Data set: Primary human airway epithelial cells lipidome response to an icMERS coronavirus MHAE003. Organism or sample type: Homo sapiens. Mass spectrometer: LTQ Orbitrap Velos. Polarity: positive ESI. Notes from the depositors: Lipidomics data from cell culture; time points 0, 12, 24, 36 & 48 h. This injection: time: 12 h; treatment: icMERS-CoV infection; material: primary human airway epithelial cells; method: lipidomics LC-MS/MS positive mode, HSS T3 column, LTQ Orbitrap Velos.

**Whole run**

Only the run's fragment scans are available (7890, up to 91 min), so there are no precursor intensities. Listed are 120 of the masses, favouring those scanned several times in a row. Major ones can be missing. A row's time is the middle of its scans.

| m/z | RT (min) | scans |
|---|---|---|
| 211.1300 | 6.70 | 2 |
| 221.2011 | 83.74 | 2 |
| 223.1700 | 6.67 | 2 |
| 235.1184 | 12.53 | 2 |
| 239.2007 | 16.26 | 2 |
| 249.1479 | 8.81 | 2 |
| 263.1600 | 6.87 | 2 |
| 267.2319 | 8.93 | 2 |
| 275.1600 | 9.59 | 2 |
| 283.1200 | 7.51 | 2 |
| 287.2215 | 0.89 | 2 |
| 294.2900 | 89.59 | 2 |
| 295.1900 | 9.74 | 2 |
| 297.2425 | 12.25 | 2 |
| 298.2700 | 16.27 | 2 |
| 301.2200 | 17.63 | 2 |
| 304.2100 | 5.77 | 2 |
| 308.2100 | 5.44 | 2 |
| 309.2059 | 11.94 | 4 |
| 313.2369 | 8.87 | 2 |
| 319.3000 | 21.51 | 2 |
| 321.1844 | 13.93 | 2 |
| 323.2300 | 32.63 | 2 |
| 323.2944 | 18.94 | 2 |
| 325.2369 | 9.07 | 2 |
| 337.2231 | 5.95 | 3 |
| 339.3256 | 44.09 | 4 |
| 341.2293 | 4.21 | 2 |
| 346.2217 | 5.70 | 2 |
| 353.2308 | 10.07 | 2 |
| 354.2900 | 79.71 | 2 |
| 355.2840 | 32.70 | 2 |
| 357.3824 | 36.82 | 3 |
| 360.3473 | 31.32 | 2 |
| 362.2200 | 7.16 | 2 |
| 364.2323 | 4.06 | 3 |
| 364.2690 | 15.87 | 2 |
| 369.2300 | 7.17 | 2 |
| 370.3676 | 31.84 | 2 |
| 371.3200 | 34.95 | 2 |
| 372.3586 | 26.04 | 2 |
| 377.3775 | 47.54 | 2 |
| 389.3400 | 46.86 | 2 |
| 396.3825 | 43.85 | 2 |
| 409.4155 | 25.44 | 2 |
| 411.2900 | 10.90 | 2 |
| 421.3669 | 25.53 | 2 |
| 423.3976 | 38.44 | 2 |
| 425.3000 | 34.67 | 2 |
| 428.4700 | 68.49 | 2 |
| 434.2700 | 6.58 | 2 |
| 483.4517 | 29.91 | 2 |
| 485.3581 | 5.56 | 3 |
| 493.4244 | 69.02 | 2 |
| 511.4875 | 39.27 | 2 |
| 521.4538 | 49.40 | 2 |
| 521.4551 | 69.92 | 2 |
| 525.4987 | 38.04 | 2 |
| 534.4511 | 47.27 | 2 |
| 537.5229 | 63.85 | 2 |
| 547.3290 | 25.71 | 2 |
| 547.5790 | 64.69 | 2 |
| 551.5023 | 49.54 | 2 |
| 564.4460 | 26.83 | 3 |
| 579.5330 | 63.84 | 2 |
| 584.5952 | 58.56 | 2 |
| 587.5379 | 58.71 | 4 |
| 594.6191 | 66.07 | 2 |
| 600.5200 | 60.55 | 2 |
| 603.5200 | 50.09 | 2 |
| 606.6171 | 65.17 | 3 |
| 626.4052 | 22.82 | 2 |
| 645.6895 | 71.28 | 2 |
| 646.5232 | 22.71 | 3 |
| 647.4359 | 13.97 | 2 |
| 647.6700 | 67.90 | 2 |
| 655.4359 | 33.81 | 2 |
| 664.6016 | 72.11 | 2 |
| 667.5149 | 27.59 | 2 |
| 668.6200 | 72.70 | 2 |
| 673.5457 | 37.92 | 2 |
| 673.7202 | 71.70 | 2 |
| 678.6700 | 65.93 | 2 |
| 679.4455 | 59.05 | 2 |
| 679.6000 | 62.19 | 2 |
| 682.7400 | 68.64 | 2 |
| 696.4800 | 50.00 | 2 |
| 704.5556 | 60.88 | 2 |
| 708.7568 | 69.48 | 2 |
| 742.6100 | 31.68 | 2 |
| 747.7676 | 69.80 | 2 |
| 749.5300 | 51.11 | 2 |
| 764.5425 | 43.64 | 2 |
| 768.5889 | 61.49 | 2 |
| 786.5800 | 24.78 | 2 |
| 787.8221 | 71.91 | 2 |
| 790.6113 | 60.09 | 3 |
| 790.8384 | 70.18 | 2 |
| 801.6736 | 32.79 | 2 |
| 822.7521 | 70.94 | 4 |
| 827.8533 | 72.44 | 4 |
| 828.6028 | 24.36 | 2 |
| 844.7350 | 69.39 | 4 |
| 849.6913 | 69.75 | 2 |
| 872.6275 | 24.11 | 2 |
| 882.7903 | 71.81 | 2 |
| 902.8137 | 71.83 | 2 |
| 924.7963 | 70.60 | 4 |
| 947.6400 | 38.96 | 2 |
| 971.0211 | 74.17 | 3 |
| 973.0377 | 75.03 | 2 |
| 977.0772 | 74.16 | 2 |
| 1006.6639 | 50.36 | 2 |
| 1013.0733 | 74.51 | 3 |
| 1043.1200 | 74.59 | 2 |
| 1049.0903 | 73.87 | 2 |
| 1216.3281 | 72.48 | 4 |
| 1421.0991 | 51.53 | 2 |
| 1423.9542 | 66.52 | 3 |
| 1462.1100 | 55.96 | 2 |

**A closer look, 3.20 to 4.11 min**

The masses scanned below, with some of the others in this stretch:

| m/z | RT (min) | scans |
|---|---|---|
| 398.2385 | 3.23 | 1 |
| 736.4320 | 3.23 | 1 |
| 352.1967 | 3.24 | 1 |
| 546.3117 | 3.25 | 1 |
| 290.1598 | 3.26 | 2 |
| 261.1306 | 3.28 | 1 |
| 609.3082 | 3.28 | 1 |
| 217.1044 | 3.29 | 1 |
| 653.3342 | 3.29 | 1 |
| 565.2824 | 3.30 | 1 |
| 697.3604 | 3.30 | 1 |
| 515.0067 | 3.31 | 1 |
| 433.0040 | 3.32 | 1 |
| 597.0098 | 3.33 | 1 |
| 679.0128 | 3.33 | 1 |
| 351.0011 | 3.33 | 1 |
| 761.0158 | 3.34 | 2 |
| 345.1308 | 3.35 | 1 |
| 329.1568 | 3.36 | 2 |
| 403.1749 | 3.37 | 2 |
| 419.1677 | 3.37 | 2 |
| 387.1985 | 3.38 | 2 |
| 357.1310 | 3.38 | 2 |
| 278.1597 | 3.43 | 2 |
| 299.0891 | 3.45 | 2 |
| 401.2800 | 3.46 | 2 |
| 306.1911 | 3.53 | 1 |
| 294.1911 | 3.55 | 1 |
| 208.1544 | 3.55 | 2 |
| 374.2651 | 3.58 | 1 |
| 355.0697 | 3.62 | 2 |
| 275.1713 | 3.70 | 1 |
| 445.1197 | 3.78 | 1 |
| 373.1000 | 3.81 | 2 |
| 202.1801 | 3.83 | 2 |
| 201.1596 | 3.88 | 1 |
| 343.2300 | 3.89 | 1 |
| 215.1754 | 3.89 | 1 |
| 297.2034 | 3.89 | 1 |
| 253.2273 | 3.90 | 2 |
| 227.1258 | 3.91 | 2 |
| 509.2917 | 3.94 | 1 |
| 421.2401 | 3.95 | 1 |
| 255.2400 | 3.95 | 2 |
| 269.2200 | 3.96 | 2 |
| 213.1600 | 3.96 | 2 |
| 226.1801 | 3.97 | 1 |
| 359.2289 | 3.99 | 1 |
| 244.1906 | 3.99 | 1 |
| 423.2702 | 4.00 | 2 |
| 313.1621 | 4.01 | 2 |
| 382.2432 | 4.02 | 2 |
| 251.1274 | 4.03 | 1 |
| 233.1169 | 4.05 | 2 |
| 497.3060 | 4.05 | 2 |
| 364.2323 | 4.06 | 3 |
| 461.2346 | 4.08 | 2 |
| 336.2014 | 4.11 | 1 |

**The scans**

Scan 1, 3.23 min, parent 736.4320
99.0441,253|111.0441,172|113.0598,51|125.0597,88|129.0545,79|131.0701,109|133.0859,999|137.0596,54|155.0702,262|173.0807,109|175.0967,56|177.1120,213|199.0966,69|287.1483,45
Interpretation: Ion formula probably C32H66NO17+. Confidence 0.57.
Annotated peaks:
m/z 99.0441 C5H7O2+
m/z 111.0441 C6H7O2+
m/z 113.0598 C6H9O2+
m/z 125.0597 C7H9O2+
m/z 129.0545 C6H9O3+
m/z 131.0701 C6H11O3+
m/z 133.0859 C6H13O3+
m/z 137.0596 C8H9O2+
m/z 155.0702 C8H11O3+
m/z 173.0807 C8H13O4+
m/z 175.0967 C8H15O4+
m/z 177.1120 C8H17O4+
m/z 199.0966 C10H15O4+
m/z 287.1483 C14H23O6+

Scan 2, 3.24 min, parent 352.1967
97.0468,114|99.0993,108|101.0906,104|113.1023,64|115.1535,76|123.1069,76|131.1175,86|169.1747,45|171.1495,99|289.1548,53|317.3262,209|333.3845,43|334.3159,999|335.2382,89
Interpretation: Ion formula probably C15H30NO8+. This scan alone may not settle the call. Much of the strong signal is not assigned to this ion.

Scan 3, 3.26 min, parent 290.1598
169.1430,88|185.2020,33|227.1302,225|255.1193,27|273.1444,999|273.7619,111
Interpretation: Ion formula C13H24NO6+; adduct and structure open. This scan alone may not settle the call. Much of the strong signal is not assigned to this ion.

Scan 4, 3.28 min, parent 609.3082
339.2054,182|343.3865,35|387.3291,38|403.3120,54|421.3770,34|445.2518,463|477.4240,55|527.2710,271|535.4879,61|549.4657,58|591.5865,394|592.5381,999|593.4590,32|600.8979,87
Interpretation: Ion formula probably C26H50NaO14+. Another ion of the same compound would help confirm this.

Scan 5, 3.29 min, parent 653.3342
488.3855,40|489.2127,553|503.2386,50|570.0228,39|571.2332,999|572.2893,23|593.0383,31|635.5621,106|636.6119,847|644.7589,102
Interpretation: Ion formula probably C28H54NaO15+. Another ion of the same compound would help confirm this.

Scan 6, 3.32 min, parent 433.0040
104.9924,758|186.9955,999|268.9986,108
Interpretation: Likely salt cluster ion: C10H15O10Na6+. Confidence 0.87.

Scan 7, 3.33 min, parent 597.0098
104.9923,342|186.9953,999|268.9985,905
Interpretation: Likely salt cluster ion: C14H21O14Na8+. Confidence 0.94.

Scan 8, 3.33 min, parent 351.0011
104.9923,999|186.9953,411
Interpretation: Likely salt cluster ion: C8H12O8Na5+. Confidence 0.76.

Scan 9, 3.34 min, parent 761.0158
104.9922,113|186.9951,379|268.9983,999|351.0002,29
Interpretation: Likely salt cluster ion: C18H27O18Na10+. Confidence 0.85.

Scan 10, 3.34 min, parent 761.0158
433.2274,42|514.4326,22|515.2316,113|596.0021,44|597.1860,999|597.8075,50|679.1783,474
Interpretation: Likely salt cluster ion: C18H27O18Na10+. This scan alone may not settle the call. Confidence 0.84.

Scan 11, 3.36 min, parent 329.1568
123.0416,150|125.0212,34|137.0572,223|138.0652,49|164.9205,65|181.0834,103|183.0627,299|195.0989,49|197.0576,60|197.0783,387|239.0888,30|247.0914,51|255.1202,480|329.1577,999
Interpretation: Ion formula probably C14H26NaO7+. This scan alone may not settle the call. Confidence 0.70.
Annotated peaks:
m/z 123.0416 C5H8NaO2+
m/z 125.0212 C4H6NaO3+
m/z 137.0572 C6H10NaO2+
m/z 181.0834 C8H14NaO3+
m/z 183.0627 C7H12NaO4+
m/z 195.0989 C9H16NaO3+
m/z 197.0783 C8H14NaO4+
m/z 239.0888 C10H16NaO5+ (C4H10O2 lost)
m/z 255.1202 C11H20NaO5+ (C3H6O2 lost)
m/z 329.1577 C14H26NaO7+ precursor

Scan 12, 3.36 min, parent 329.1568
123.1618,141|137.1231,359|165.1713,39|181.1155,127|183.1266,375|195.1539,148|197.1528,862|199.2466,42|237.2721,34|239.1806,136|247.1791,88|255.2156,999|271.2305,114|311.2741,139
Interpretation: Ion formula probably C14H26NaO7+. This scan alone may not settle the call. Much of the strong signal is not assigned to this ion.

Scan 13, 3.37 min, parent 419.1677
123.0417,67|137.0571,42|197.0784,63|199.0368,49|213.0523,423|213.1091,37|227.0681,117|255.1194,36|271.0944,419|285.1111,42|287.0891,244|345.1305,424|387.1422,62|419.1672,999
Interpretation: Losses from the precursor: CH4O to 387.1422. Formula candidates: C20H28NaO8+ 0.14. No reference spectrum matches.

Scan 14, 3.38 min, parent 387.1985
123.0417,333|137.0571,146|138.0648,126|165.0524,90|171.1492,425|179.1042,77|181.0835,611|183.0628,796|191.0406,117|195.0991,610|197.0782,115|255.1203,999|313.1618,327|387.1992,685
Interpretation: C17H32NaO8+; most likely C17H32O8 as [M+Na]+. No structure assigned. Confidence 0.84.
Annotated peaks:
m/z 123.0417 C5H8NaO2+
m/z 137.0571 C6H10NaO2+
m/z 165.0524 C7H10NaO3+
m/z 179.1042 C9H16NaO2+
m/z 181.0835 C8H14NaO3+
m/z 183.0628 C7H12NaO4+
m/z 195.0991 C9H16NaO3+
m/z 197.0782 C8H14NaO4+
m/z 255.1203 C11H20NaO5+
m/z 313.1618 C14H26NaO6+ (C3H6O2 lost)
m/z 387.1992 C17H32NaO8+ precursor

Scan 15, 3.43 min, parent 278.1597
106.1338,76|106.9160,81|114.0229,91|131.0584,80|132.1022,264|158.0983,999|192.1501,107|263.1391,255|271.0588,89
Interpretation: Ion formula probably C12H24NO6+. Another ion of the same compound would help confirm this.

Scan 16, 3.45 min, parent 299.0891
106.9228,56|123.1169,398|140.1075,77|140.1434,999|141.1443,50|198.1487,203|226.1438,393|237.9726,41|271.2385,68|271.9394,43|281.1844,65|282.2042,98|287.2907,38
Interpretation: Small ions: 140.1075 C8H14NO+. No formula scored well. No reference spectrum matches.

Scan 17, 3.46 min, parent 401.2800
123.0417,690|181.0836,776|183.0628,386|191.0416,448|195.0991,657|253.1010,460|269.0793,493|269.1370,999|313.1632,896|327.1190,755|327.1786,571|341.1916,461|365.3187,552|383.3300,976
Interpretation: No formula scored well. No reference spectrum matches.

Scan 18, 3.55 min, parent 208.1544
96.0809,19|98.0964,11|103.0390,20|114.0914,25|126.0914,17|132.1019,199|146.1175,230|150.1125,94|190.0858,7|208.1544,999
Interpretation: Ion formula C9H22NO4+; adduct and structure open. Confidence 1.00.
Annotated peaks:
m/z 96.0809 C6H10N+
m/z 98.0964 C6H12N+
m/z 103.0390 C4H7O3+
m/z 114.0914 C6H12NO+
m/z 126.0914 C7H12NO+
m/z 132.1019 C6H14NO2+ (C3H8O2 lost)
m/z 146.1175 C7H16NO2+ (C2H6O2 lost)
m/z 150.1125 C6H16NO3+ (C3H6O lost)
m/z 208.1544 C9H22NO4+ precursor
Structure candidates for C9H22NO4 [M]+, most likely first:
19% tris(2-hydroxyethyl)-(2-hydroxypropyl)azanium, CC(O)C[N+](CCO)(CCO)CCO
9% tris(2-hydroxyethyl)-(3-hydroxypropyl)azanium, OCCC[N+](CCO)(CCO)CCO
72% none of these

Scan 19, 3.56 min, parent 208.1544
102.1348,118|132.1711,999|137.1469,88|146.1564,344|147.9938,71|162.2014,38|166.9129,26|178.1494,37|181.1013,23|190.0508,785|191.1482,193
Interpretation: Ion formula C9H22NO4+; adduct and structure open. This scan alone may not settle the call. Much of the strong signal is not assigned to this ion.

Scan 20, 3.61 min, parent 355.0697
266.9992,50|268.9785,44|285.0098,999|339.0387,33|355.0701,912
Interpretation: Likely siloxane background ion. Confidence 0.95.

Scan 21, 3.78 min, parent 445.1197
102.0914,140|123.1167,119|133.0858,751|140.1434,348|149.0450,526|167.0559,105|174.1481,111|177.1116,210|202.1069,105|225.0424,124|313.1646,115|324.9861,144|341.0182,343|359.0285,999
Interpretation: Likely siloxane background ion. This scan alone may not settle the call. Confidence 0.93.

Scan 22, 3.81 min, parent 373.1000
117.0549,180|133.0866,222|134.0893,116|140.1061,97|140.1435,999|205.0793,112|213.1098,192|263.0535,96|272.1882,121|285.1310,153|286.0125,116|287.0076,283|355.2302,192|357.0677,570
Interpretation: Small ions: 140.1435 C9H18N+, 133.0866 C6H13O3+, 117.0549 C5H9O3+. No formula scored well. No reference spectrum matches.

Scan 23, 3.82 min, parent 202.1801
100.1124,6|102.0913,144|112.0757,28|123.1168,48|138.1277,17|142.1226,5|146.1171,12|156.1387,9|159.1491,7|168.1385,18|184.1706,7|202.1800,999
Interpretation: Tentatively 4-Hydroxy-1-(2-hydroxyethyl)-2,2,6,6-tetramethylpiperidine, CC1(C)CC(O)CC(C)(C)N1CCO (C11H23NO2, [M+H]+). Confidence 0.67.
Annotated peaks:
m/z 100.1124 C6H14N+
m/z 102.0913 C5H12NO+
m/z 123.1168 C9H15+
m/z 138.1277 C9H16N+
m/z 146.1171 C7H16NO2+ (C4H8 lost)
m/z 156.1387 C9H18NO+ (C2H6O lost)
m/z 168.1385 C10H18NO+
m/z 184.1706 C11H22NO+ (H2O lost)
m/z 202.1800 C11H24NO2+ precursor
Structure candidates for C11H23NO2 [M+H]+, most likely first:
67% 4-Hydroxy-1-(2-hydroxyethyl)-2,2,6,6-tetramethylpiperidine, CC1(C)CC(O)CC(C)(C)N1CCO
3% 1-(2-hydroxyethyl)-2,2,5,6-tetramethylpiperidin-4-ol, CC1C(O)CC(C)(C)N(CCO)C1C
30% none of these

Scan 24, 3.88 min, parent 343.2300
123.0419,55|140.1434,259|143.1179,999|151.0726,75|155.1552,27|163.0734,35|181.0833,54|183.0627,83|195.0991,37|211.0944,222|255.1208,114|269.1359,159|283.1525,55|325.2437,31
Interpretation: Small ions: 143.1179 C7H15N2O+, 140.1434 C9H18N+. No formula scored well. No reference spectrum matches.

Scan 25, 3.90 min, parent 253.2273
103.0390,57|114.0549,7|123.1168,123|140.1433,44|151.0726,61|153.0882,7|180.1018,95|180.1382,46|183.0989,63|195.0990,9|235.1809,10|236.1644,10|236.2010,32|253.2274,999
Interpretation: Ion formula probably C15H29N2O+. This scan alone may not settle the call.

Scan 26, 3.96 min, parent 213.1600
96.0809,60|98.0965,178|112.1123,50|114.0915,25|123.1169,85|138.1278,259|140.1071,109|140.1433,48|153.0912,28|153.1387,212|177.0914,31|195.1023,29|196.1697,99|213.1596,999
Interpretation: Ion formula probably C11H21N2O2+. Confidence 0.73.
Annotated peaks:
m/z 96.0809 C6H10N+
m/z 98.0965 C6H12N+
m/z 112.1123 C7H14N+
m/z 114.0915 C6H12NO+ (C5H9NO lost)
m/z 123.1169 C9H15+ (C2H6N2O2 lost)
m/z 138.1278 C9H16N+ (C2H5NO2 lost)
m/z 140.1071 C8H14NO+ (C3H7NO lost)
m/z 140.1433 C9H18N+ (C2H3NO2 lost)
m/z 153.0912 C9H13O2+ (C2H8N2 lost)
m/z 153.1387 C9H17N2+ (C2H4O2 lost)
m/z 213.1596 C11H21N2O2+ precursor

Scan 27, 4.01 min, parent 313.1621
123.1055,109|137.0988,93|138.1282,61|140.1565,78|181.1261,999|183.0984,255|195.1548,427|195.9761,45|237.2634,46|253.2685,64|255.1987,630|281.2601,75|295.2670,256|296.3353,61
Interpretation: Ion formula probably C14H26NaO6+. This scan alone may not settle the call. Much of the strong signal is not assigned to this ion.

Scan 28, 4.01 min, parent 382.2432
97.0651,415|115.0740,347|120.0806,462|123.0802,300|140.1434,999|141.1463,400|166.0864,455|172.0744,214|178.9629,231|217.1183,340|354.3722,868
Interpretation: Small ions: 140.1434 C9H18N+, 120.0806 C8H10N+, 97.0651 C6H9O+. No formula scored well. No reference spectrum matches.

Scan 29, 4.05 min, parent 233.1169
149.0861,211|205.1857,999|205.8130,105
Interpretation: Ion formula C14H17O3+; adduct and structure open. This scan alone may not settle the call. Much of the strong signal is not assigned to this ion.

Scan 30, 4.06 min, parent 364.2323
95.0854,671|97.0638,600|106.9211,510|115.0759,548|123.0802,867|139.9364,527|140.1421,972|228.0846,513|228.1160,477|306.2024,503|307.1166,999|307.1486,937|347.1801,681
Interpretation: Ion formula C17H34NO7+; adduct and structure open. This scan alone may not settle the call.

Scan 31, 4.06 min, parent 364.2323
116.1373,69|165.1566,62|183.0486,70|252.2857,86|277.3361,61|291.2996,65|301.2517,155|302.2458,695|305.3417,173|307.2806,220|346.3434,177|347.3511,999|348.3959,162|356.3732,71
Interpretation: Ion formula C17H34NO7+; adduct and structure open. This scan alone may not settle the call. Much of the strong signal is not assigned to this ion.

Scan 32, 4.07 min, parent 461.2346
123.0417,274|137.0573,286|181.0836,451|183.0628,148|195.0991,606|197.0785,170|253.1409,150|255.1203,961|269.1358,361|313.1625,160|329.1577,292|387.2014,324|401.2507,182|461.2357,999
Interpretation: No formula scored well. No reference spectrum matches.

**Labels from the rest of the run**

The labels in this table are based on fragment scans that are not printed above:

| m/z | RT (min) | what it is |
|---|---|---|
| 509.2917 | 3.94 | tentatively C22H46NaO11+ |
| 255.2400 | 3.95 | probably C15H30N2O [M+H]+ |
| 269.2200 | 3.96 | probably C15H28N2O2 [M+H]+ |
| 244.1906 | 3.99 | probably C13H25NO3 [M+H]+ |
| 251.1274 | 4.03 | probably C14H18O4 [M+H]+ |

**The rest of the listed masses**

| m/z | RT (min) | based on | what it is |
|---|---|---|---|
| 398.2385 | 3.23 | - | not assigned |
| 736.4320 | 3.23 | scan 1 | tentatively C32H66NO17+ |
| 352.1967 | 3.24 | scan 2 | tentatively C15H30NO8+ (the spectrum may be mixed) |
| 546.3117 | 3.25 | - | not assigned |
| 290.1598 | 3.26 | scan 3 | probably C13H24NO6+ (the spectrum may be mixed) |
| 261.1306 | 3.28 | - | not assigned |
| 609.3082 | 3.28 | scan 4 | tentatively C26H50NaO14+ |
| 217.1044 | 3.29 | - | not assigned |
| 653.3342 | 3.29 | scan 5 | tentatively C28H54NaO15+ |
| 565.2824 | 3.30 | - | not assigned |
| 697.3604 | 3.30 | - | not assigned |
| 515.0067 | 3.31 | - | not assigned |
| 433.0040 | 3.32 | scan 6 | probably a salt cluster ion |
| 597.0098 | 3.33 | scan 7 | probably a salt cluster ion |
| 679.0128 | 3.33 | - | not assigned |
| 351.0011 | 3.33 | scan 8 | probably a salt cluster ion |
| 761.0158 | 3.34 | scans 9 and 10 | probably a salt cluster ion |
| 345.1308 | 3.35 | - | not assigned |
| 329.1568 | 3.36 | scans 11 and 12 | tentatively C14H26NaO7+ |
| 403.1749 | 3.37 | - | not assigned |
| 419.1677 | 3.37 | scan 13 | not assigned |
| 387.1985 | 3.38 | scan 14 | probably C17H32O8 [M+Na]+ |
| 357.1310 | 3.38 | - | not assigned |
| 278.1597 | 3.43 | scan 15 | tentatively C12H24NO6+ |
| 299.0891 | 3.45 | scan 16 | not assigned |
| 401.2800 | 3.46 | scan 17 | not assigned |
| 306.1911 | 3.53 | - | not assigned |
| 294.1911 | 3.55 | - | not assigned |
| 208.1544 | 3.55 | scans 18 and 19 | C9H22NO4+ |
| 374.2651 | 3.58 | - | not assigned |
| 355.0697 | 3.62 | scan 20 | probably a siloxane background ion |
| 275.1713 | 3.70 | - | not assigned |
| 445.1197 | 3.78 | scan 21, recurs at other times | probably a siloxane background ion (perhaps background, or a peak's tail) |
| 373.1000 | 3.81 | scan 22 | not assigned |
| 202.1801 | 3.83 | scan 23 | tentatively 4-Hydroxy-1-(2-hydroxyethyl)-2,2,6,6-tetramethylpiperidine, C11H23NO2 [M+H]+, usually a lab contaminant |
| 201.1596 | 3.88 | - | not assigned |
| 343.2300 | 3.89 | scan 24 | not assigned |
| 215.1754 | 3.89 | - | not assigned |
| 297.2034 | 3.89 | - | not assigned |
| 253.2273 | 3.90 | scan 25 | tentatively C15H29N2O+ |
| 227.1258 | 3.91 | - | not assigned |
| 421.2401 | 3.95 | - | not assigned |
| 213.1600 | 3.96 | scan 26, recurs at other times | tentatively C11H21N2O2+ (perhaps background, or a peak's tail) |
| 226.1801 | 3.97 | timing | probably [M+H-H2O]+ of the molecule that gives 244.1906 (C13H25NO3) |
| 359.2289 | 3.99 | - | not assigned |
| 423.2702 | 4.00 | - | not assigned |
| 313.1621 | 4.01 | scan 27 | tentatively C14H26NaO6+ (the spectrum may be mixed) |
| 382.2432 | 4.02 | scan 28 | not assigned |
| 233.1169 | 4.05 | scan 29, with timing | probably [M+H-H2O]+ of the molecule that gives 251.1274 (C14H18O4) |
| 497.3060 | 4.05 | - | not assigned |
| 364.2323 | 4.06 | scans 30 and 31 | probably C17H34NO7+ |
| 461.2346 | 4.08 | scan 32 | not assigned |
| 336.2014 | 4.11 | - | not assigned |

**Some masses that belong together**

- At 3.99 min, 2 masses probably come from one molecule, C13H25NO3: 244.1906 [M+H]+ and 226.1801 [M+H-H2O]+.
- At 4.03 min, 2 masses probably come from one molecule, C14H18O4: 251.1274 [M+H]+ and 233.1169 [M+H-H2O]+.